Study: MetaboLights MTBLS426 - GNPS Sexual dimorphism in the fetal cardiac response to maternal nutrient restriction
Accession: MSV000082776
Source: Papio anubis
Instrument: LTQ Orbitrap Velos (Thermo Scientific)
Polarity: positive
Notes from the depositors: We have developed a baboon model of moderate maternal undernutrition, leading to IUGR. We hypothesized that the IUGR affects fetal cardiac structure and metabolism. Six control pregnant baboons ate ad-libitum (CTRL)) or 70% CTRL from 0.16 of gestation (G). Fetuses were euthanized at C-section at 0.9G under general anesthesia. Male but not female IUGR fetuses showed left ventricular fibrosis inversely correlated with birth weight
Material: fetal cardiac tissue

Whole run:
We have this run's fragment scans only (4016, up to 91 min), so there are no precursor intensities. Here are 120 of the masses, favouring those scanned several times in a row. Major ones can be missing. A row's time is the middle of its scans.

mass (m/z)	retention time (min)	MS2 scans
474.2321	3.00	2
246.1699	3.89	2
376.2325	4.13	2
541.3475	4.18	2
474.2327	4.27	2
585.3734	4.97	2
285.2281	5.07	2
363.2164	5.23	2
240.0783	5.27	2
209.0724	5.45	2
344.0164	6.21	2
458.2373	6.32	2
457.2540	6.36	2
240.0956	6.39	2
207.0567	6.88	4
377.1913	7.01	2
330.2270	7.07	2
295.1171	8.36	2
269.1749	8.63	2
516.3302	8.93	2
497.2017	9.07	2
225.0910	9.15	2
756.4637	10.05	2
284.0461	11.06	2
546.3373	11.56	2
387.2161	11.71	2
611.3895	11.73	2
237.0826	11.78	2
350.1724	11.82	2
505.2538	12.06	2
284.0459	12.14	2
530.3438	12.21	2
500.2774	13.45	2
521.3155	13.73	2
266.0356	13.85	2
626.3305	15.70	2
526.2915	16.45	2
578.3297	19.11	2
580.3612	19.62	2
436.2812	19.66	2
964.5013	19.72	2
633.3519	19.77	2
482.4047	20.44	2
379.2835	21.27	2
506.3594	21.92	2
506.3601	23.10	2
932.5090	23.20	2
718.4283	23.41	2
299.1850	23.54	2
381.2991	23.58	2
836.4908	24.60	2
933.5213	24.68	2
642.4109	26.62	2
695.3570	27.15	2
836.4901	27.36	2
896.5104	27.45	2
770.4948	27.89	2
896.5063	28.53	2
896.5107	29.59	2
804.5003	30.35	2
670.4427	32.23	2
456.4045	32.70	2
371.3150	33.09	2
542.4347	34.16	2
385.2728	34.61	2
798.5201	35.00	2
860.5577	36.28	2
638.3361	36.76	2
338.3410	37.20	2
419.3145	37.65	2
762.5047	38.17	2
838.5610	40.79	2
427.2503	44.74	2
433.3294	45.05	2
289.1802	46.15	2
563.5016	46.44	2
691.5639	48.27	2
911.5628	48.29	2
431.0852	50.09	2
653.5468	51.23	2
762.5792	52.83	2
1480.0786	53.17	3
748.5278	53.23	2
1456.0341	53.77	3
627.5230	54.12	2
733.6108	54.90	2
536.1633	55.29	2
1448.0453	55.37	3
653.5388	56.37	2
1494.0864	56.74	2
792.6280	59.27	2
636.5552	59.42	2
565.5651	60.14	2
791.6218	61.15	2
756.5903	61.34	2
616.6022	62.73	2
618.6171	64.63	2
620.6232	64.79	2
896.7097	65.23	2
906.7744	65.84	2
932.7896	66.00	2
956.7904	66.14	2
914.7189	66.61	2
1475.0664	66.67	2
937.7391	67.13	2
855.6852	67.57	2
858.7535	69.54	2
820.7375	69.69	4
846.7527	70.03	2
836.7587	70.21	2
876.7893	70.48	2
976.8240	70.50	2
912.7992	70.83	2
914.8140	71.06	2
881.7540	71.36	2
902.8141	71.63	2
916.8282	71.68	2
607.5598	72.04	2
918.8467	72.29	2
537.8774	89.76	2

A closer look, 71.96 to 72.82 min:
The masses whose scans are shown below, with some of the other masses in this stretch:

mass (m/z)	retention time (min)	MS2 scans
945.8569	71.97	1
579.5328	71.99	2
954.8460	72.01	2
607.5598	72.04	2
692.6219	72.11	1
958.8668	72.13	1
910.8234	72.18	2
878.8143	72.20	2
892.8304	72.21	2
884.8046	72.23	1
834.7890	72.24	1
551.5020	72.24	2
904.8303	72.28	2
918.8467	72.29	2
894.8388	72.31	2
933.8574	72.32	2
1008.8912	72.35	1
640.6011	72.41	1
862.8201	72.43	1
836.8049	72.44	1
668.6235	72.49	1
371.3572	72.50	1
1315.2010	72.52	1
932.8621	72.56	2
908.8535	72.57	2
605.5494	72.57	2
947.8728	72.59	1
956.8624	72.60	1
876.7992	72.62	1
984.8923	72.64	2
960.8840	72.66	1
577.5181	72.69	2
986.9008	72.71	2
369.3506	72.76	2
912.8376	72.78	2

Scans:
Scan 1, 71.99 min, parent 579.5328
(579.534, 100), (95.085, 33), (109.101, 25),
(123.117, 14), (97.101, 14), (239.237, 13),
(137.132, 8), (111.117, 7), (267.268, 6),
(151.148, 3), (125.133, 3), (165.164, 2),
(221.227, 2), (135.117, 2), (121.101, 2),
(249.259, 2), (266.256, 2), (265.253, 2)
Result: Tentative composition C37H71O4+.
Peak assignments: 95.085 = C7H11+; 97.101 = C7H13+; 109.101 = C8H13+; 111.117 = C8H15+; 121.101 = C9H13+; 123.117 = C9H15+; 125.133 = C9H17+; 135.117 = C10H15+; 137.132 = C10H17+; 151.148 = C11H19+; 165.164 = C12H21+; 221.227 = C16H29+; 239.237 = C16H31O+; 249.259 = C18H33+; 265.253 = C18H33O+; 267.268 = C18H35O+; 579.534 = precursor

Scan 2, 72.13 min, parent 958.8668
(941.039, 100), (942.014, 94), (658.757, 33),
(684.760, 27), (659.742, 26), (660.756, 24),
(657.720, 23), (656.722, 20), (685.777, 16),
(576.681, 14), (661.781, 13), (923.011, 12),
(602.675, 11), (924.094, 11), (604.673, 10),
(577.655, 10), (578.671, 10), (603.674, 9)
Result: Tentative composition C61H114NO6+. What was isolated is the M+2 isotope of that ion.

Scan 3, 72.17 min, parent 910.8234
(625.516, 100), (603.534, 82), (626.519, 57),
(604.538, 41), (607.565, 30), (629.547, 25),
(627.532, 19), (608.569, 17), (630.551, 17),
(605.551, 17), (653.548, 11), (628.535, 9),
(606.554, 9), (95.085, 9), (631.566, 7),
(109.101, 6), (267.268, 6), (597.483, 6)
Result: By mass alone: 109.101 C8H13+, 95.085 C7H11+.

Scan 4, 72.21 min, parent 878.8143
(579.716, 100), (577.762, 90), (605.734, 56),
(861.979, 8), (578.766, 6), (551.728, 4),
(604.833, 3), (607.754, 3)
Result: Ion formula C55H108NO6+; adduct and structure open. A better scan would help confirm this.

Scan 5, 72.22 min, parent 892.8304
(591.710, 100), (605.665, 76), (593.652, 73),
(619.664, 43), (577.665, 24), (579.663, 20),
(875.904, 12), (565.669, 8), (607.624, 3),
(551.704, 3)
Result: Ion formula C56H110NO6+; adduct and structure open. A better scan would help confirm this.

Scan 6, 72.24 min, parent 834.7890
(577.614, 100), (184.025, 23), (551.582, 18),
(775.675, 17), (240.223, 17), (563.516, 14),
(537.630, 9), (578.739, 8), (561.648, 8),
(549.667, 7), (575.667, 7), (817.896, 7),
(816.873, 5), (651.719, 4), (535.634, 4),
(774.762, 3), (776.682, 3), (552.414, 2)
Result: Tentative composition C53H104NO5+. Estimated probability 0.78.

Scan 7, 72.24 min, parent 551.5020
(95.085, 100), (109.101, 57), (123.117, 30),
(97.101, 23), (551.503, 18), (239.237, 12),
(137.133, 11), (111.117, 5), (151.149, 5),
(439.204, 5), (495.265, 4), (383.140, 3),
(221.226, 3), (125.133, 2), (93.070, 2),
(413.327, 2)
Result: Ion formula C35H67O4+; adduct and structure open. Estimated probability 1.00. Likely class: Glycerolipids.
Peak assignments: 95.085 = C7H11+; 97.101 = C7H13+; 109.101 = C8H13+; 111.117 = C8H15+; 123.117 = C9H15+; 137.133 = C10H17+; 151.149 = C11H19+; 239.237 = C16H31O+; 551.503 = precursor

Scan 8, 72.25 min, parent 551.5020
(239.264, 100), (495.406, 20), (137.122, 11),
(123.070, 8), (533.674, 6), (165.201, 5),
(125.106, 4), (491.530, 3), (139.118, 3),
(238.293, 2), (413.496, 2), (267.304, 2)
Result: Ion formula C35H67O4+; adduct and structure open. A better scan would help confirm this.

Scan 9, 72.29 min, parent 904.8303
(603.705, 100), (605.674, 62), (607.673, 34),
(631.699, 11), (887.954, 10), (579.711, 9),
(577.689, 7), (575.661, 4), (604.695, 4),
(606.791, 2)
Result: Tentative composition C57H110NO6+.

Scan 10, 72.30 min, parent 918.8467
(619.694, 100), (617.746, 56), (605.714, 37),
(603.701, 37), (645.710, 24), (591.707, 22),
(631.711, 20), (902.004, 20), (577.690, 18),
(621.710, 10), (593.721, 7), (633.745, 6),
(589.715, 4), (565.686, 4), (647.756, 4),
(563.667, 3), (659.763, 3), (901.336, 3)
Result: Tentative composition C58H112NO6+.

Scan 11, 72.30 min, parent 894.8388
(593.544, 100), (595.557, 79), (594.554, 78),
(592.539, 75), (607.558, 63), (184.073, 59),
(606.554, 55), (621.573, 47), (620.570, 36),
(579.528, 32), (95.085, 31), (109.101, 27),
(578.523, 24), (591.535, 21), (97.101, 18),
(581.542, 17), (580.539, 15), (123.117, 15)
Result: By mass alone: 123.117 C9H15+, 109.101 C8H13+, 97.101 C7H13+, 95.085 C7H11+.

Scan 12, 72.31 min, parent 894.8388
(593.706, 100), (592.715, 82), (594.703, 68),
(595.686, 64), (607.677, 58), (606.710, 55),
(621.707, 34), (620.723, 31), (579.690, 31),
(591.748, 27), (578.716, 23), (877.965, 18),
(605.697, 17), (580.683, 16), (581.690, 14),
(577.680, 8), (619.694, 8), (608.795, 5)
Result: Tentative composition C56H110NO6+. What was isolated is the M+2 isotope of that ion.

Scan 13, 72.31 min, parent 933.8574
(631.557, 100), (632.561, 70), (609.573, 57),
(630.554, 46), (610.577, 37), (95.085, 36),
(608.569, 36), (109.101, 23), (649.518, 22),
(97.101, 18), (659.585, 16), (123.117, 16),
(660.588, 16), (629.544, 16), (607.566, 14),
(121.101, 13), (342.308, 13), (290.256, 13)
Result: Tentative composition C58H113N2O6+. Another ion of the same compound would help confirm this. Estimated probability 0.85.
Peak assignments: 95.085 = C7H11+; 97.101 = C7H13+; 109.101 = C8H13+; 121.101 = C9H13+; 123.117 = C9H15+; 607.566 = C39H75O4+; 610.577 = C38H76NO4+; 629.544 = C36H73N2O6+; 631.557 = C40H73NO4+•; 632.561 = C40H74NO4+; 659.585 = C42H77NO4+•

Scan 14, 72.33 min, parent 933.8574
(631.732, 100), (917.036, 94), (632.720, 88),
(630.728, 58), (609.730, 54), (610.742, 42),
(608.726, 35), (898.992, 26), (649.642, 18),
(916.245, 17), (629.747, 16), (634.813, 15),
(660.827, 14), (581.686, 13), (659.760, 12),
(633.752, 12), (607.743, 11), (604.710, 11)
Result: Tentative composition C58H113N2O6+. Another ion of the same compound would help confirm this.

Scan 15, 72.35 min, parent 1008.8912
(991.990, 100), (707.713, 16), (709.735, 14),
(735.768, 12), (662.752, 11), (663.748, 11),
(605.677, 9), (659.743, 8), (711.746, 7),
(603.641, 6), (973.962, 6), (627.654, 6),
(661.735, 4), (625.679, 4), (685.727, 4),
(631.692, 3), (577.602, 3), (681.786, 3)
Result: Tentative composition C65H118NO6+. Some main peaks are unassigned, so the spectrum may be mixed.

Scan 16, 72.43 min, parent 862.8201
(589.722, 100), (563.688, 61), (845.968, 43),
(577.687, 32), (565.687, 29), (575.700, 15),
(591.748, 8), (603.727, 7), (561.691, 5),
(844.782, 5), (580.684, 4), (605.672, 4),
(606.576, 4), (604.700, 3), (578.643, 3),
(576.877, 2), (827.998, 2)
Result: Tentative composition C55H108NO5+. A better scan would help confirm this.

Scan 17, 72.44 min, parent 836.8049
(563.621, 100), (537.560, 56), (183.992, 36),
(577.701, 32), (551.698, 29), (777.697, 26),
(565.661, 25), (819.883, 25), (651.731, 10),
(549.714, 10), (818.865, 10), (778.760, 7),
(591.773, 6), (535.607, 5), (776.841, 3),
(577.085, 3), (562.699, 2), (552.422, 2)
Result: Tentative composition C53H106NO5+.

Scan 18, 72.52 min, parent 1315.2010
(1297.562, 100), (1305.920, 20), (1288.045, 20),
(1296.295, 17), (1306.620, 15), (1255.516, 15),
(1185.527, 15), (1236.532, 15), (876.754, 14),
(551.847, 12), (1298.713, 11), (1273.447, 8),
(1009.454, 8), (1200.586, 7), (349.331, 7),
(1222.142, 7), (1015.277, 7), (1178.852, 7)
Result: Tentative composition C90H156NO4+. Another ion of the same compound would help confirm this.

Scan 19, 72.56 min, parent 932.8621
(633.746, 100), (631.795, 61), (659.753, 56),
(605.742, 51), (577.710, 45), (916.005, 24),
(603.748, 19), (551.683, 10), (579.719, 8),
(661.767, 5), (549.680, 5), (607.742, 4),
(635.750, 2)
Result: Tentative composition C59H114NO6+.

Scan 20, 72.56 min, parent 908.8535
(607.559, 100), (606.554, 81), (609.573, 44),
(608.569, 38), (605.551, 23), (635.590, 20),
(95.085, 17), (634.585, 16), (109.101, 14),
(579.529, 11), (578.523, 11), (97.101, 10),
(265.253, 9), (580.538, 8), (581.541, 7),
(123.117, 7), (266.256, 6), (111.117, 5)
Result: Tentative composition C57H112NO6+. What was isolated is the M+2 isotope of that ion.

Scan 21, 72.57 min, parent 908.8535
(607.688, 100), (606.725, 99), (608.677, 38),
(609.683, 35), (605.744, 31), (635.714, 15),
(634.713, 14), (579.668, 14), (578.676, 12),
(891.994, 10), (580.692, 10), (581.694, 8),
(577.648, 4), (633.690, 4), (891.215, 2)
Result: Tentative composition C57H112NO6+. What was isolated is the M+2 isotope of that ion.

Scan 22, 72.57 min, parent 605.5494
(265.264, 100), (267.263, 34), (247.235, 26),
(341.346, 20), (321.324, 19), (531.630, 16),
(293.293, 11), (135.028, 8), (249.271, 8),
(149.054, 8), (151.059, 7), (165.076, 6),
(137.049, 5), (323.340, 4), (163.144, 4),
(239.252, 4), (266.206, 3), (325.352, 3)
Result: Ion formula C39H73O4+; adduct and structure open. A better scan would help confirm this. Some main peaks are unassigned, so the spectrum may be mixed.

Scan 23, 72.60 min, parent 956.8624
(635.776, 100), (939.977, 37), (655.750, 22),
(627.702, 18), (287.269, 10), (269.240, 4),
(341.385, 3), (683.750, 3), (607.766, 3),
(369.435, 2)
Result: Tentative composition C61H114NO6+.

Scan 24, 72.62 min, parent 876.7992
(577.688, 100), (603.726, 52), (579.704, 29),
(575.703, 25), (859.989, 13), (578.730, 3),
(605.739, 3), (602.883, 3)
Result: Ion formula C55H106NO6+; adduct and structure open. A better scan would help confirm this.

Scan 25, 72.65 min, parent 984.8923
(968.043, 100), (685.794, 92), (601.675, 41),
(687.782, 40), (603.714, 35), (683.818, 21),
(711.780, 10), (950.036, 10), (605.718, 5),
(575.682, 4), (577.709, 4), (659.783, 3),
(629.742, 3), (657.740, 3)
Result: Tentative composition C63H118NO6+.

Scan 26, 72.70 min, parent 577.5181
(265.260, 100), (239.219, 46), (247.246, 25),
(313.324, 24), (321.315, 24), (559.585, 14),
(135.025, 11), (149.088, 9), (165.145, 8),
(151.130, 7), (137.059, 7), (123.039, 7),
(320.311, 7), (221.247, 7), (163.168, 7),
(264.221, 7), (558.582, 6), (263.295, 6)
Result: Ion formula C37H69O4+; adduct and structure open. A better scan would help confirm this. Some main peaks are unassigned, so the spectrum may be mixed.

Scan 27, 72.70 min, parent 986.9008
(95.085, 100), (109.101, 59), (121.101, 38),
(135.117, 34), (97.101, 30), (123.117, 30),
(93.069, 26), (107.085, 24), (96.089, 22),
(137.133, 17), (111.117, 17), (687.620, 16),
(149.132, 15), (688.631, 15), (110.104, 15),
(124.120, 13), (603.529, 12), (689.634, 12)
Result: Tentative composition C63H118NO6+.

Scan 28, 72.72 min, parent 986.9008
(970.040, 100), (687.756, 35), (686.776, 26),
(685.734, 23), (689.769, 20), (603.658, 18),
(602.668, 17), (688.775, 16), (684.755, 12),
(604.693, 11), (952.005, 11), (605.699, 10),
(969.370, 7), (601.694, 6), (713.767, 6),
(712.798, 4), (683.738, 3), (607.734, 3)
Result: Tentative composition C63H118NO6+. What was isolated is the M+2 isotope of that ion.

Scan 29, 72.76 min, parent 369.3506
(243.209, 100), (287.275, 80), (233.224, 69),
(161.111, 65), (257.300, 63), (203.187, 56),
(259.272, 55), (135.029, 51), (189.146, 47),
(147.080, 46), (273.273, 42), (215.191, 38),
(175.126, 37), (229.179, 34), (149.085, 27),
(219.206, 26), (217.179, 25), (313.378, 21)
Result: Ion formula C27H45+; adduct and structure open. A better scan would help confirm this. Some main peaks are unassigned, so the spectrum may be mixed.

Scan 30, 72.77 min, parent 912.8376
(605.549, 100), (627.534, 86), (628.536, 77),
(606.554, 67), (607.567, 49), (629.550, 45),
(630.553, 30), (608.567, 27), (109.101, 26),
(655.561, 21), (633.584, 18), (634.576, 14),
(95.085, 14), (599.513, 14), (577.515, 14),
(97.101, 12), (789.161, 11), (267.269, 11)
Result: C59H110NO5+; most likely C59H106O5 as [M+NH4]+. No structure assigned. A better scan would help confirm this. Estimated probability 0.70.
Peak assignments: 95.085 = C7H11+; 97.101 = C7H13+; 109.101 = C8H13+; 267.269 = C18H35O+; 605.549 = C39H73O4+; 607.567 = C39H75O4+; 627.534 = C41H71O4+; 629.550 = C41H73O4+; 633.584 = C41H77O4+; 634.576 = C40H76NO4+

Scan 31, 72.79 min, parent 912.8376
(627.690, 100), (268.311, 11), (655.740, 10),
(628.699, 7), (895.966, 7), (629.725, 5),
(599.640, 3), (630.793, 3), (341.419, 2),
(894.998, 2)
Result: Tentative composition C59H110NO5+. A better scan would help confirm this.

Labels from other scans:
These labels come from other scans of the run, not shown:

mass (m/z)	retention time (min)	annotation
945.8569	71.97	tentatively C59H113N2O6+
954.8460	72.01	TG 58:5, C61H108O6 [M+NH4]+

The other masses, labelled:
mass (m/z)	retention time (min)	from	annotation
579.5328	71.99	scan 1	tentatively C37H71O4+
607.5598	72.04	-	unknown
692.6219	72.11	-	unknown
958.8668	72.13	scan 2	perhaps an isotope peak of C61H114NO6+
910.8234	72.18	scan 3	unknown
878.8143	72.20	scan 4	probably C55H108NO6+
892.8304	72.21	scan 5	probably C56H110NO6+
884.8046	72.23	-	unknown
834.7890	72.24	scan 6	tentatively C53H104NO5+
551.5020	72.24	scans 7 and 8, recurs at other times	C35H67O4+ (perhaps background, or a peak's tail)
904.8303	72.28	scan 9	tentatively C57H110NO6+
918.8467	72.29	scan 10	tentatively C58H112NO6+
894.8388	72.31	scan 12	perhaps an isotope peak of C56H110NO6+
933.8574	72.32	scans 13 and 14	tentatively C58H113N2O6+
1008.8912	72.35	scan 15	tentatively C65H118NO6+ (the spectrum may be mixed)
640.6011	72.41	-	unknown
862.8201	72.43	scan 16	tentatively C55H108NO5+
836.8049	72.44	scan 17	tentatively C53H106NO5+
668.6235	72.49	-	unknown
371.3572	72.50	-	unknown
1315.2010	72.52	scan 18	tentatively C90H156NO4+
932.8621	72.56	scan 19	tentatively C59H114NO6+
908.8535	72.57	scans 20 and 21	perhaps an isotope peak of C57H112NO6+
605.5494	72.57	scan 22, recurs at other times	probably C39H73O4+ (the spectrum may be mixed) (perhaps background, or a peak's tail)
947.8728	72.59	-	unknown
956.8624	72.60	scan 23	tentatively C61H114NO6+
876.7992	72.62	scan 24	probably C55H106NO6+
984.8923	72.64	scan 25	tentatively C63H118NO6+
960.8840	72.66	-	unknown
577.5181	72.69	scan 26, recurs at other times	probably C37H69O4+ (the spectrum may be mixed) (perhaps background, or a peak's tail)
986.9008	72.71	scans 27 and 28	perhaps an isotope peak of C63H118NO6+
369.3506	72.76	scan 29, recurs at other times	probably C27H45+ (the spectrum may be mixed) (perhaps background, or a peak's tail)
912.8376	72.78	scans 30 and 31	probably C59H106O5 [M+NH4]+